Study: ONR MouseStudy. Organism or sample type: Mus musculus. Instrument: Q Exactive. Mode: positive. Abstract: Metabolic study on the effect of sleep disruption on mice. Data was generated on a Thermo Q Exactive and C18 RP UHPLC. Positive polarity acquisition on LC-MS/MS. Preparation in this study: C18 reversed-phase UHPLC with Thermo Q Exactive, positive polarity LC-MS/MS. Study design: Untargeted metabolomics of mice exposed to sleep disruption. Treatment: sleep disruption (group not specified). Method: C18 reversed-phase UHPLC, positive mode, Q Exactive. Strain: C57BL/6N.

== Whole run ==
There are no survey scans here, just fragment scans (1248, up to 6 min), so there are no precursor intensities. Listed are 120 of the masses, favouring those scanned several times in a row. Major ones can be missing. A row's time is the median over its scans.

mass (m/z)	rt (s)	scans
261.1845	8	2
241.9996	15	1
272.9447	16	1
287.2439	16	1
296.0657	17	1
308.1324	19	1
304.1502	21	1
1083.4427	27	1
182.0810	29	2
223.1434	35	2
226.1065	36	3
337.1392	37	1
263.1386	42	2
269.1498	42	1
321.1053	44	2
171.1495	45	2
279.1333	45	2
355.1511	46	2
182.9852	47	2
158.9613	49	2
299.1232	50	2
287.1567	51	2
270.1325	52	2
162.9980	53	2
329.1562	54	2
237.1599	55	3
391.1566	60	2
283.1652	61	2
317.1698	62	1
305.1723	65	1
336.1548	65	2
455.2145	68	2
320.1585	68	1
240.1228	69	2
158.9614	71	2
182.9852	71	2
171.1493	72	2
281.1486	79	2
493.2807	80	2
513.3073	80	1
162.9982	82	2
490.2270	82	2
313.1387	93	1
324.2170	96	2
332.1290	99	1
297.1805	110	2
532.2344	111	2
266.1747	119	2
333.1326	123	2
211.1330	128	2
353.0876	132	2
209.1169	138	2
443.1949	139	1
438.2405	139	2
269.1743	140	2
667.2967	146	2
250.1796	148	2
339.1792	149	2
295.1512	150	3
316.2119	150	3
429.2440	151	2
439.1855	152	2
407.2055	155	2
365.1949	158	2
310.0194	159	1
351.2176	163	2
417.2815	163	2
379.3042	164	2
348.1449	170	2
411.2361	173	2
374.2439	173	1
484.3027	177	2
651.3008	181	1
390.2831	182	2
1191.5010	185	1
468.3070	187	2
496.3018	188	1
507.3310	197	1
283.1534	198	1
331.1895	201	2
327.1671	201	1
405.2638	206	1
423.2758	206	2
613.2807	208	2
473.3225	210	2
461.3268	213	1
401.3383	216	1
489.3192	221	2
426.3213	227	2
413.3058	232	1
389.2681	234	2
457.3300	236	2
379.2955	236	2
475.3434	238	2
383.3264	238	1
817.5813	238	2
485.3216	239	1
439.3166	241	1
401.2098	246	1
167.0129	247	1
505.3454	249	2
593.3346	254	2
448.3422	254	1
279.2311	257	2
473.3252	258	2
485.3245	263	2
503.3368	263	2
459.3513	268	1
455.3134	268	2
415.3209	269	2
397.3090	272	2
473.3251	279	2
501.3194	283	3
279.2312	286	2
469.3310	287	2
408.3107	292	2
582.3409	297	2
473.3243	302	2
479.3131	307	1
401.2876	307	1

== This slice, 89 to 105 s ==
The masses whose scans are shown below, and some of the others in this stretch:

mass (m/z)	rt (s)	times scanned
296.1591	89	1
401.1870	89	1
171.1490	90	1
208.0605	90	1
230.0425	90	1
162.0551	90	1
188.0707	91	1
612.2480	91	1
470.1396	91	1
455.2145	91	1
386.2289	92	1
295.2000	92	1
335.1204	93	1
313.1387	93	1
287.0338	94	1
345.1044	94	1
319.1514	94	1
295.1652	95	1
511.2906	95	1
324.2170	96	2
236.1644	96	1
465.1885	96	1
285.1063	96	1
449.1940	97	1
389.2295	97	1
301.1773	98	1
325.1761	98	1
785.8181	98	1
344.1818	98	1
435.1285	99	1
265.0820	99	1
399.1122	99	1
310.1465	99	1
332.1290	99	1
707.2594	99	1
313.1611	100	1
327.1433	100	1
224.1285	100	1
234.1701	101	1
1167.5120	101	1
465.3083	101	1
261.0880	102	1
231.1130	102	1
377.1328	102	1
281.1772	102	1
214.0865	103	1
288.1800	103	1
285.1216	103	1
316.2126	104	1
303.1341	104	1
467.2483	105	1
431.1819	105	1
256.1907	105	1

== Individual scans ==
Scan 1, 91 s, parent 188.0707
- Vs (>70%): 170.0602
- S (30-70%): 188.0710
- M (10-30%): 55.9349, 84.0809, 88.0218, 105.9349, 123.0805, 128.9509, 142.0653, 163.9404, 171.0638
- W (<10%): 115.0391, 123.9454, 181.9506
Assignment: Composition C11H10NO2+; not identified further. Confidence 1.00.
Assigned peaks: 142.0653 = C10H8N+; 170.0602 = C11H8NO+; 188.0710 = C11H10NO2+ (precursor)

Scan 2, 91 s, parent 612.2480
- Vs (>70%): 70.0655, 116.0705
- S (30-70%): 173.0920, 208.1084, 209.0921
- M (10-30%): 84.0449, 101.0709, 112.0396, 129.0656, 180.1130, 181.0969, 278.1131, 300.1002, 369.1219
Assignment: C25H38N7O9S+; most likely C25H37N7O9S as [M+H]+. No structure assigned. Confidence 0.72.
Assigned peaks: 70.0655 = C4H8N+; 84.0449 = C4H6NO+; 101.0709 = C4H9N2O+; 112.0396 = C5H6NO2+; 116.0705 = C5H10NO2+; 129.0656 = C5H9N2O2+; 173.0920 = C7H13N2O3+; 180.1130 = C9H14N3O+; 181.0969 = C9H13N2O2+; 208.1084 = C10H14N3O2+; 209.0921 = C10H13N2O3+

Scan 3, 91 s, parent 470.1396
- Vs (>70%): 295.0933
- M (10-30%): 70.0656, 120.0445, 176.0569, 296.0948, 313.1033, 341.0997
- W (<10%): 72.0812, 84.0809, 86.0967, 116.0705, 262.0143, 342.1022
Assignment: C20H20N7O7+; most likely C20H19N7O7 as [M+H]+. No structure assigned. Confidence 0.98.
Candidates for C20H19N7O7 [M+H]+, with the chance of each: N=c1nc(O)c2nc(CN(C=O)c3ccc(C(=O)NC(CCC(=O)O)C(=O)O)cc3)cnc2[nH]1, p=45%; none of these, p=55%
Assigned peaks: 70.0656 = C4H8N+; 72.0812 = C4H10N+; 84.0809 = C5H10N+; 86.0967 = C5H12N+; 116.0705 = C5H10NO2+; 120.0445 = C7H6NO+; 176.0569 = C7H6N5O+; 341.0997 = C15H13N6O4+

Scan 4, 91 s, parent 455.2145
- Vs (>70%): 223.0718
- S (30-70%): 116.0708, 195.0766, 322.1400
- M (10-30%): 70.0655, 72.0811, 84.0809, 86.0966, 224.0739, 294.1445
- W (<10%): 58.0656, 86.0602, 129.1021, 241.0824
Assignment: Fragments with one fitting formula: 116.0708 C5H10NO2+, 86.0966 C5H12N+, 84.0809 C5H10N+, 72.0811 C4H10N+, 70.0655 C4H8N+. Often a marker: 84.0809 (lysine or pipecolate immonium), 70.0655 (proline immonium); isomers are possible. No formula scored well. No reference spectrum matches.

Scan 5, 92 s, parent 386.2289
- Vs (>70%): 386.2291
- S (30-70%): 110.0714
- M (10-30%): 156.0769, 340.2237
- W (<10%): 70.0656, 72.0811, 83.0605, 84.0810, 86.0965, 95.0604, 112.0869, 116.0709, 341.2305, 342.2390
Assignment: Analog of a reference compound (CCCCCC(C)NC(Cc1cnc[nH]1)C(=O)O); mass difference +132.0423, +C5H8O4. That gives C18H31N3O6 ([M+H]+). The formula is firmer than the structure.
Assigned peaks: 83.0605 = C4H7N2+; 95.0604 = C5H7N2+; 110.0714 = C5H8N3+; 112.0869 = C5H10N3+; 156.0769 = C6H10N3O2+; 340.2237 = C17H30N3O4+; 342.2390 = C17H32N3O4+; 386.2291 = C18H32N3O6+ (precursor)

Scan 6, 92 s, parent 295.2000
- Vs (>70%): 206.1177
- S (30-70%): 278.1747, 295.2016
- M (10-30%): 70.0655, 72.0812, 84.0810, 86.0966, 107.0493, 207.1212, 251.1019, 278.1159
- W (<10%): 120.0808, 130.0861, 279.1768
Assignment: Ion formula probably C16H27N2O3+. Confidence 0.50.
Assigned peaks: 70.0655 = C4H8N+; 72.0812 = C4H10N+; 84.0810 = C5H10N+; 86.0966 = C5H12N+; 107.0493 = C7H7O+; 120.0808 = C8H10N+; 130.0861 = C6H12NO2+; 206.1177 = C12H16NO2+; 278.1747 = C16H24NO3+; 295.2016 = C16H27N2O3+ (precursor)

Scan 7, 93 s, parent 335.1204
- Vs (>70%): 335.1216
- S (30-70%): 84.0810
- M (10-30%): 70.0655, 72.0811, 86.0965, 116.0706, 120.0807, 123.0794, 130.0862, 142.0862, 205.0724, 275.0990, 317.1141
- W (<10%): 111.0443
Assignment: Composition C14H20N2NaO6+; not identified further. This ion alone may not settle the call. Confidence 0.91.
Assigned peaks: 70.0655 = C4H8N+; 72.0811 = C4H10N+; 84.0810 = C5H10N+; 86.0965 = C5H12N+; 111.0443 = C6H7O2+; 116.0706 = C5H10NO2+; 120.0807 = C8H10N+; 123.0794 = C8H11O+; 130.0862 = C6H12NO2+; 142.0862 = C7H12NO2+; 275.0990 = C12H16N2NaO4+; 335.1216 = C14H20N2NaO6+ (precursor)

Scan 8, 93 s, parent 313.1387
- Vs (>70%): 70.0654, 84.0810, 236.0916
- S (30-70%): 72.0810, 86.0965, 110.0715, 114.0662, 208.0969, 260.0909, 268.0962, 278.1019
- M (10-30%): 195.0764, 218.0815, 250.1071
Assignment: Composition C14H21N2O6+; not identified further. Confidence 0.93.
Assigned peaks: 70.0654 = C4H8N+; 72.0810 = C4H10N+; 84.0810 = C5H10N+; 86.0965 = C5H12N+; 195.0764 = C9H11N2O3+; 208.0969 = C11H14NO3+; 218.0815 = C12H12NO3+; 236.0916 = C12H14NO4+; 250.1071 = C13H16NO4+; 260.0909 = C14H14NO4+; 278.1019 = C14H16NO5+

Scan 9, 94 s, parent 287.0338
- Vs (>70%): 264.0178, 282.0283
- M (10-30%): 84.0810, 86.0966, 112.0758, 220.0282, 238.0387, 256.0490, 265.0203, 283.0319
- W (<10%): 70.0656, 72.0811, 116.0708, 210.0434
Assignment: Fragments with one fitting formula: 86.0966 C5H12N+, 84.0810 C5H10N+, 72.0811 C4H10N+, 70.0656 C4H8N+. No formula scored well. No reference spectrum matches.

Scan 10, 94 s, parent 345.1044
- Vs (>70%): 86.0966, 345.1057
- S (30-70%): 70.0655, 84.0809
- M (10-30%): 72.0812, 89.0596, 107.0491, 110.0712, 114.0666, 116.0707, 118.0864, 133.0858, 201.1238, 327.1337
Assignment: Fragments with one fitting formula: 118.0864 C5H12NO2+, 116.0707 C5H10NO2+, 89.0596 C4H9O2+, 86.0966 C5H12N+, 84.0809 C5H10N+, 72.0812 C4H10N+, 70.0655 C4H8N+. Often a marker: 89.0596 (polyethylene glycol unit), 86.0966 (leucine or isoleucine immonium), 84.0809 (lysine or pipecolate immonium); isomers are possible. Candidate ion formulas, none certain: C12H17N4O8+, score 0.28. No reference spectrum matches.

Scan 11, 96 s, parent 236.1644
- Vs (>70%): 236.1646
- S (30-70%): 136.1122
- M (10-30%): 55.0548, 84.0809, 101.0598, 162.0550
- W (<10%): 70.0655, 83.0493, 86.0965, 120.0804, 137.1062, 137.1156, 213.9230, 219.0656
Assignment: Composition C14H22NO2+; not identified further. Confidence 0.99.
Assigned peaks: 55.0548 = C4H7+; 70.0655 = C4H8N+; 83.0493 = C5H7O+; 84.0809 = C5H10N+; 86.0965 = C5H12N+; 101.0598 = C5H9O2+; 120.0804 = C8H10N+; 136.1122 = C9H14N+; 236.1646 = C14H22NO2+ (precursor)

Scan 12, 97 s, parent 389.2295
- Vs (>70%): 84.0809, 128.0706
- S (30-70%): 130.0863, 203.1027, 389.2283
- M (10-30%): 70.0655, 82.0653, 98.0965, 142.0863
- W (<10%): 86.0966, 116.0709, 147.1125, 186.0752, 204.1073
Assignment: C18H33N2O7+; most likely C18H32N2O7 as [M+H]+. No structure assigned. Confidence 0.95.
Assigned peaks: 70.0655 = C4H8N+; 82.0653 = C5H8N+; 84.0809 = C5H10N+; 86.0966 = C5H12N+; 98.0965 = C6H12N+; 116.0709 = C5H10NO2+; 128.0706 = C6H10NO2+; 130.0863 = C6H12NO2+; 142.0863 = C7H12NO2+; 147.1125 = C6H15N2O2+; 186.0752 = C8H12NO4+; 203.1027 = C8H15N2O4+; 389.2283 = C18H33N2O7+ (precursor)

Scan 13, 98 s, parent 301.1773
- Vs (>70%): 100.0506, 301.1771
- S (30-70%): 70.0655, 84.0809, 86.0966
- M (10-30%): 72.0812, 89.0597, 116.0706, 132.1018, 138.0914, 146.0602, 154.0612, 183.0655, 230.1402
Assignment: C14H25N2O5+; most likely C14H24N2O5 as [M+H]+. No structure assigned. Confidence 0.92.
Assigned peaks: 70.0655 = C4H8N+; 72.0812 = C4H10N+; 84.0809 = C5H10N+; 86.0966 = C5H12N+; 89.0597 = C4H9O2+; 116.0706 = C5H10NO2+; 132.1018 = C6H14NO2+; 138.0914 = C8H12NO+; 146.0602 = C9H8NO+; 183.0655 = C9H11O4+; 230.1402 = C11H20NO4+; 301.1771 = C14H25N2O5+ (precursor)

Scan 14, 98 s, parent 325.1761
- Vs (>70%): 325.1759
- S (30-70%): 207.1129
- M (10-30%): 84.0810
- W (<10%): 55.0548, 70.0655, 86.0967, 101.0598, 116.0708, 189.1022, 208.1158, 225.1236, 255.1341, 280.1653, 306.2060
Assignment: Ion formula probably C16H25N2O5+. The call may need more than this one scan. Confidence 0.69.
Assigned peaks: 55.0548 = C4H7+; 70.0655 = C4H8N+; 84.0810 = C5H10N+; 86.0967 = C5H12N+; 101.0598 = C5H9O2+; 116.0708 = C5H10NO2+; 189.1022 = C11H13N2O+; 207.1129 = C11H15N2O2+; 225.1236 = C11H17N2O3+; 255.1341 = C12H19N2O4+; 325.1759 = C16H25N2O5+ (precursor)

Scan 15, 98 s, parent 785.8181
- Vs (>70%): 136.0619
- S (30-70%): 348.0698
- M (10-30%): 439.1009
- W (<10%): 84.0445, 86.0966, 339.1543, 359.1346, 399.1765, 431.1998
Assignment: Fragments with one fitting formula: 86.0966 C5H12N+, 84.0445 C4H6NO+. No formula scored well. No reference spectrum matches.

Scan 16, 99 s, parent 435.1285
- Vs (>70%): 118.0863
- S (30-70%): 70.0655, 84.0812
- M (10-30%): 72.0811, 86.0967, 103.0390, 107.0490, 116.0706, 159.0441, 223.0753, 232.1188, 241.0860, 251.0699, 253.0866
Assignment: Fragments with one fitting formula: 118.0863 C5H12NO2+, 116.0706 C5H10NO2+, 103.0390 C4H7O3+, 86.0967 C5H12N+, 84.0812 C5H10N+, 72.0811 C4H10N+, 70.0655 C4H8N+. Often a marker: 86.0967 (leucine or isoleucine immonium), 84.0812 (lysine or pipecolate immonium), 70.0655 (proline immonium); isomers are possible. No formula scored well. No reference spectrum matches.

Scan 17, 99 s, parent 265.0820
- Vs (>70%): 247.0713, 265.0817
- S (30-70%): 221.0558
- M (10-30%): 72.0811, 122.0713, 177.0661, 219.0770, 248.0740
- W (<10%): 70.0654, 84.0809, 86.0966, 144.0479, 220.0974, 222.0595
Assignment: Ion formula probably C12H13N2O5+. Confidence 0.64.
Assigned peaks: 70.0654 = C4H8N+; 177.0661 = C9H9N2O2+; 219.0770 = C11H11N2O3+; 221.0558 = C10H9N2O4+; 247.0713 = C12H11N2O4+; 265.0817 = C12H13N2O5+ (precursor)

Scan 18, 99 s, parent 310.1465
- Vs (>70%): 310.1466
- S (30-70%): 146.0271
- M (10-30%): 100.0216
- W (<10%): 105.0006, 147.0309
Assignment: C16H24NO3S+ fits the precursor's mass; [M+H]+ of C16H23NO3S. Structure not assigned.
Assigned peaks: 100.0216 = C4H6NS+; 105.0006 = C3H5O2S+; 146.0271 = C5H8NO2S+; 310.1466 = C16H24NO3S+ (precursor)

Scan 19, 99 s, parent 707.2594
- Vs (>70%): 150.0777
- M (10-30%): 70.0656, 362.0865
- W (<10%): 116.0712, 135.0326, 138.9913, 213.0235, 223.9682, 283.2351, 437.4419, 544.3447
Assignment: Fragments with one fitting formula: 116.0712 C5H10NO2+, 70.0656 C4H8N+. Often a marker: 70.0656 (proline immonium); isomers are possible. No formula scored well. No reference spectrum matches.

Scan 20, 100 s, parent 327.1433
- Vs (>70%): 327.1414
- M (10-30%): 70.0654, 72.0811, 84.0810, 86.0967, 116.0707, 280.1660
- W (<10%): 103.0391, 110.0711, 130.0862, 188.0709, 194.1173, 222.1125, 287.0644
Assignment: Fragments with one fitting formula: 116.0707 C5H10NO2+, 103.0391 C4H7O3+, 86.0967 C5H12N+, 84.0810 C5H10N+, 72.0811 C4H10N+, 70.0654 C4H8N+. Often a marker: 86.0967 (leucine or isoleucine immonium), 84.0810 (lysine or pipecolate immonium), 70.0654 (proline immonium); isomers are possible. No formula scored well. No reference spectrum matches.

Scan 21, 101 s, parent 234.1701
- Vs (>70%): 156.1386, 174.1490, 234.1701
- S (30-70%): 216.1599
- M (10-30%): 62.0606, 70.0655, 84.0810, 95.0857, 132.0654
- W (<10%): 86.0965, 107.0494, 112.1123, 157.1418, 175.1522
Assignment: C11H24NO4+; most likely C11H23NO4 as [M+H]+. No structure assigned. Confidence 0.98.
Candidates for C11H23NO4 [M+H]+, with the chance of each: CCCCCC(O)C(CC(=O)O)NCCO (in silico), p=11%; none of these, p=89%
Assigned peaks: 62.0606 = C2H8NO+; 70.0655 = C4H8N+; 84.0810 = C5H10N+; 86.0965 = C5H12N+; 95.0857 = C7H11+; 107.0494 = C7H7O+; 112.1123 = C7H14N+; 132.0654 = C5H10NO3+; 156.1386 = C9H18NO+; 174.1490 = C9H20NO2+; 216.1599 = C11H22NO3+; 234.1701 = C11H24NO4+ (precursor)

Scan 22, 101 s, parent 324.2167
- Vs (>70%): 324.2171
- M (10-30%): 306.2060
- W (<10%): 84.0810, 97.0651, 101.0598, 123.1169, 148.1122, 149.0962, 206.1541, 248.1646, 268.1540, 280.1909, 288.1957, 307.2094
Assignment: C18H30NO4+; most likely C18H29NO4 as [M+H]+. No structure assigned. Confidence 0.80.
Assigned peaks: 84.0810 = C5H10N+; 97.0651 = C6H9O+; 101.0598 = C5H9O2+; 123.1169 = C9H15+; 148.1122 = C10H14N+; 149.0962 = C10H13O+; 206.1541 = C13H20NO+; 248.1646 = C15H22NO2+; 268.1540 = C14H22NO4+; 280.1909 = C16H26NO3+; 288.1957 = C18H26NO2+; 306.2060 = C18H28NO3+; 324.2171 = C18H30NO4+ (precursor)

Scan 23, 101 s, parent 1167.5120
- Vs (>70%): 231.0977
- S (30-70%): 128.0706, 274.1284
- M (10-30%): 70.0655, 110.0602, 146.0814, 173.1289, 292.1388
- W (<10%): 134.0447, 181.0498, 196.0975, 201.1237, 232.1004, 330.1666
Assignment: Fragments with one fitting formula: 146.0814 C6H12NO3+, 70.0655 C4H8N+. Often a marker: 70.0655 (proline immonium); isomers are possible. No formula scored well. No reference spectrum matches.

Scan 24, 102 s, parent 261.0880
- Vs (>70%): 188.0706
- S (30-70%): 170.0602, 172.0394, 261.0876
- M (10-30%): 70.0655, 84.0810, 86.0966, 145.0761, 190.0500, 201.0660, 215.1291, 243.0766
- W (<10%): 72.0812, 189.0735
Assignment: C13H13N2O4+; most likely C13H12N2O4 as [M+H]+. No structure assigned. Confidence 0.83.
Assigned peaks: 70.0655 = C4H8N+; 145.0761 = C9H9N2+; 170.0602 = C11H8NO+; 172.0394 = C10H6NO2+; 188.0706 = C11H10NO2+; 190.0500 = C10H8NO3+; 201.0660 = C11H9N2O2+; 243.0766 = C13H11N2O3+; 261.0876 = C13H13N2O4+ (precursor)

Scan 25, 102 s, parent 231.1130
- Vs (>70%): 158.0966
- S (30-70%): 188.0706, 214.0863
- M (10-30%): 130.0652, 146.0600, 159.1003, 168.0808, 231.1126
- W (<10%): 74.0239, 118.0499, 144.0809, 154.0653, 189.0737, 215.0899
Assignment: Neutral formula C13H14N2O2 ([M+H]+); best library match Tetrahydroharman-3-carboxylic acid, SMILES CC1NC(C(=O)O)Cc2c1[nH]c1ccccc21.
Assigned peaks: 74.0239 = C2H4NO2+; 130.0652 = C9H8N+ indolylmethyl (quinolinium); 144.0809 = C10H10N+; 146.0600 = C9H8NO+; 154.0653 = C11H8N+; 158.0966 = C11H12N+; 168.0808 = C12H10N+; 188.0706 = C11H10NO2+; 214.0863 = C13H12NO2+; 231.1126 = C13H15N2O2+ (precursor)

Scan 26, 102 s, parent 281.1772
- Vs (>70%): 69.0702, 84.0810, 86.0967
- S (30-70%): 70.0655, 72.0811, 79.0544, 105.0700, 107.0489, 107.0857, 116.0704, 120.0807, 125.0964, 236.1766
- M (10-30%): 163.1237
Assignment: Fragments with one fitting formula: 120.0807 C8H10N+, 107.0857 C8H11+, 105.0700 C8H9+, 86.0967 C5H12N+, 84.0810 C5H10N+, 79.0544 C6H7+, 72.0811 C4H10N+, 70.0655 C4H8N+, 69.0702 C5H9+. Often a marker: 120.0807 (phenylalanine immonium), 86.0967 (leucine or isoleucine immonium), 84.0810 (lysine or pipecolate immonium); isomers are possible. Candidate ion formulas, none certain: C16H26ClN2+, score 0.22. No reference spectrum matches.

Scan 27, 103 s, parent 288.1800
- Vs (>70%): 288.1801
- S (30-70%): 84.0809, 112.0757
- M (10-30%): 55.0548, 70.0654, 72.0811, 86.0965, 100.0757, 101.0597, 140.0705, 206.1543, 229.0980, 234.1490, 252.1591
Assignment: C14H26NO5+; most likely C14H25NO5 as [M+H]+. No structure assigned. Confidence 0.86.
Assigned peaks: 55.0548 = C4H7+; 70.0654 = C4H8N+; 72.0811 = C4H10N+; 84.0809 = C5H10N+; 86.0965 = C5H12N+; 100.0757 = C5H10NO+; 101.0597 = C5H9O2+; 112.0757 = C6H10NO+; 140.0705 = C7H10NO2+; 206.1543 = C13H20NO+; 234.1490 = C14H20NO2+; 252.1591 = C14H22NO3+; 288.1801 = C14H26NO5+ (precursor)

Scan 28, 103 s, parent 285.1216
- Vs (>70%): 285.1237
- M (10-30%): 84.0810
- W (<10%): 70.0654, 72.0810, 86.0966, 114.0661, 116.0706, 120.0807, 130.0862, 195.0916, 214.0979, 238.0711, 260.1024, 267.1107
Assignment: Neutral losses: H2O to 267.1107. Fragments with one fitting formula: 120.0807 C8H10N+, 116.0706 C5H10NO2+, 86.0966 C5H12N+, 84.0810 C5H10N+, 72.0810 C4H10N+, 70.0654 C4H8N+. Often a marker: 86.0966 (leucine or isoleucine immonium), 84.0810 (lysine or pipecolate immonium), 70.0654 (proline immonium); isomers are possible. No formula scored well. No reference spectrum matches.

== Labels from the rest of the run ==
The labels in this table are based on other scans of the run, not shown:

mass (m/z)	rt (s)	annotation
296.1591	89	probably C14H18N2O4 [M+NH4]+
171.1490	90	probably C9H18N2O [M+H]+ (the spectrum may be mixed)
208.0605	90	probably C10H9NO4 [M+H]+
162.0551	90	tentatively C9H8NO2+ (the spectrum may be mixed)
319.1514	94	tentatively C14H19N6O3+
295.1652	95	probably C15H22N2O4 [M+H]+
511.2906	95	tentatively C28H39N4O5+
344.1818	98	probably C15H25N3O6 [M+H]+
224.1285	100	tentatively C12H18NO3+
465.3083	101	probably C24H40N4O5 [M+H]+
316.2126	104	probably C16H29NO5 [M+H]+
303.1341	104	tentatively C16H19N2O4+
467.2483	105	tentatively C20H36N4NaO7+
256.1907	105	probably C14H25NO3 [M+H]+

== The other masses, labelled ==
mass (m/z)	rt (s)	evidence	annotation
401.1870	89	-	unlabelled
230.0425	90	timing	probably [M+Na]+ of the molecule that gives 208.0605 (C10H9NO4)
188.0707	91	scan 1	C11H10NO2+
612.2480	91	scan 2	probably C25H37N7O9S [M+H]+
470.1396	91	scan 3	probably C20H19N7O7 [M+H]+
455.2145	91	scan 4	unlabelled
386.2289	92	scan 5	probably C18H31N3O6 [M+H]+
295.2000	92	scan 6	tentatively C16H27N2O3+
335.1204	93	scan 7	probably C14H20N2NaO6+
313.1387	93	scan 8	C14H21N2O6+
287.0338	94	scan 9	unlabelled
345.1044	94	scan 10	unlabelled
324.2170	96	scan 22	probably C18H29NO4 [M+H]+
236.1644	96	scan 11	C14H22NO2+
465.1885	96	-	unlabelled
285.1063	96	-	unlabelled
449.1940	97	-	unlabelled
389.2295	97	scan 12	probably C18H32N2O7 [M+H]+
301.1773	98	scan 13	probably C14H24N2O5 [M+H]+
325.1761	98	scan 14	tentatively C16H25N2O5+
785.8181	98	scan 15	unlabelled
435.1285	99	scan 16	unlabelled
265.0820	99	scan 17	tentatively C12H13N2O5+
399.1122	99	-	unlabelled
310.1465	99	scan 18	probably C16H23NO3S [M+H]+
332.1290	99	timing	probably [M+Na]+ of the molecule that gives 310.1465 (C16H23NO3S)
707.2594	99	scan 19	unlabelled
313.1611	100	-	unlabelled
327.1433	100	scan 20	unlabelled
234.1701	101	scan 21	probably C11H23NO4 [M+H]+
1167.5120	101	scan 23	unlabelled
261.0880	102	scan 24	probably C13H12N2O4 [M+H]+
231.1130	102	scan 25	putatively Tetrahydroharman-3-carboxylic acid, C13H14N2O2 [M+H]+
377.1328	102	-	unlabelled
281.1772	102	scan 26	unlabelled
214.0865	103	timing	probably [M+H-NH3]+ of the molecule that gives 231.1130 (putatively Tetrahydroharman-3-carboxylic acid)
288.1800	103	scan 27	probably C14H25NO5 [M+H]+
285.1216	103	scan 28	unlabelled
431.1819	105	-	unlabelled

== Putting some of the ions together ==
- At 90 s, 2 masses probably come from one molecule, C10H9NO4: 208.0605 [M+H]+ and 230.0425 [M+Na]+.
- At 99 s, 2 masses probably come from one molecule, C16H23NO3S: 310.1465 [M+H]+ and 332.1290 [M+Na]+.
- At 102 s, 2 masses probably come from one molecule, putatively Tetrahydroharman-3-carboxylic acid (C13H14N2O2): 231.1130 [M+H]+ and 214.0865 [M+H-NH3]+.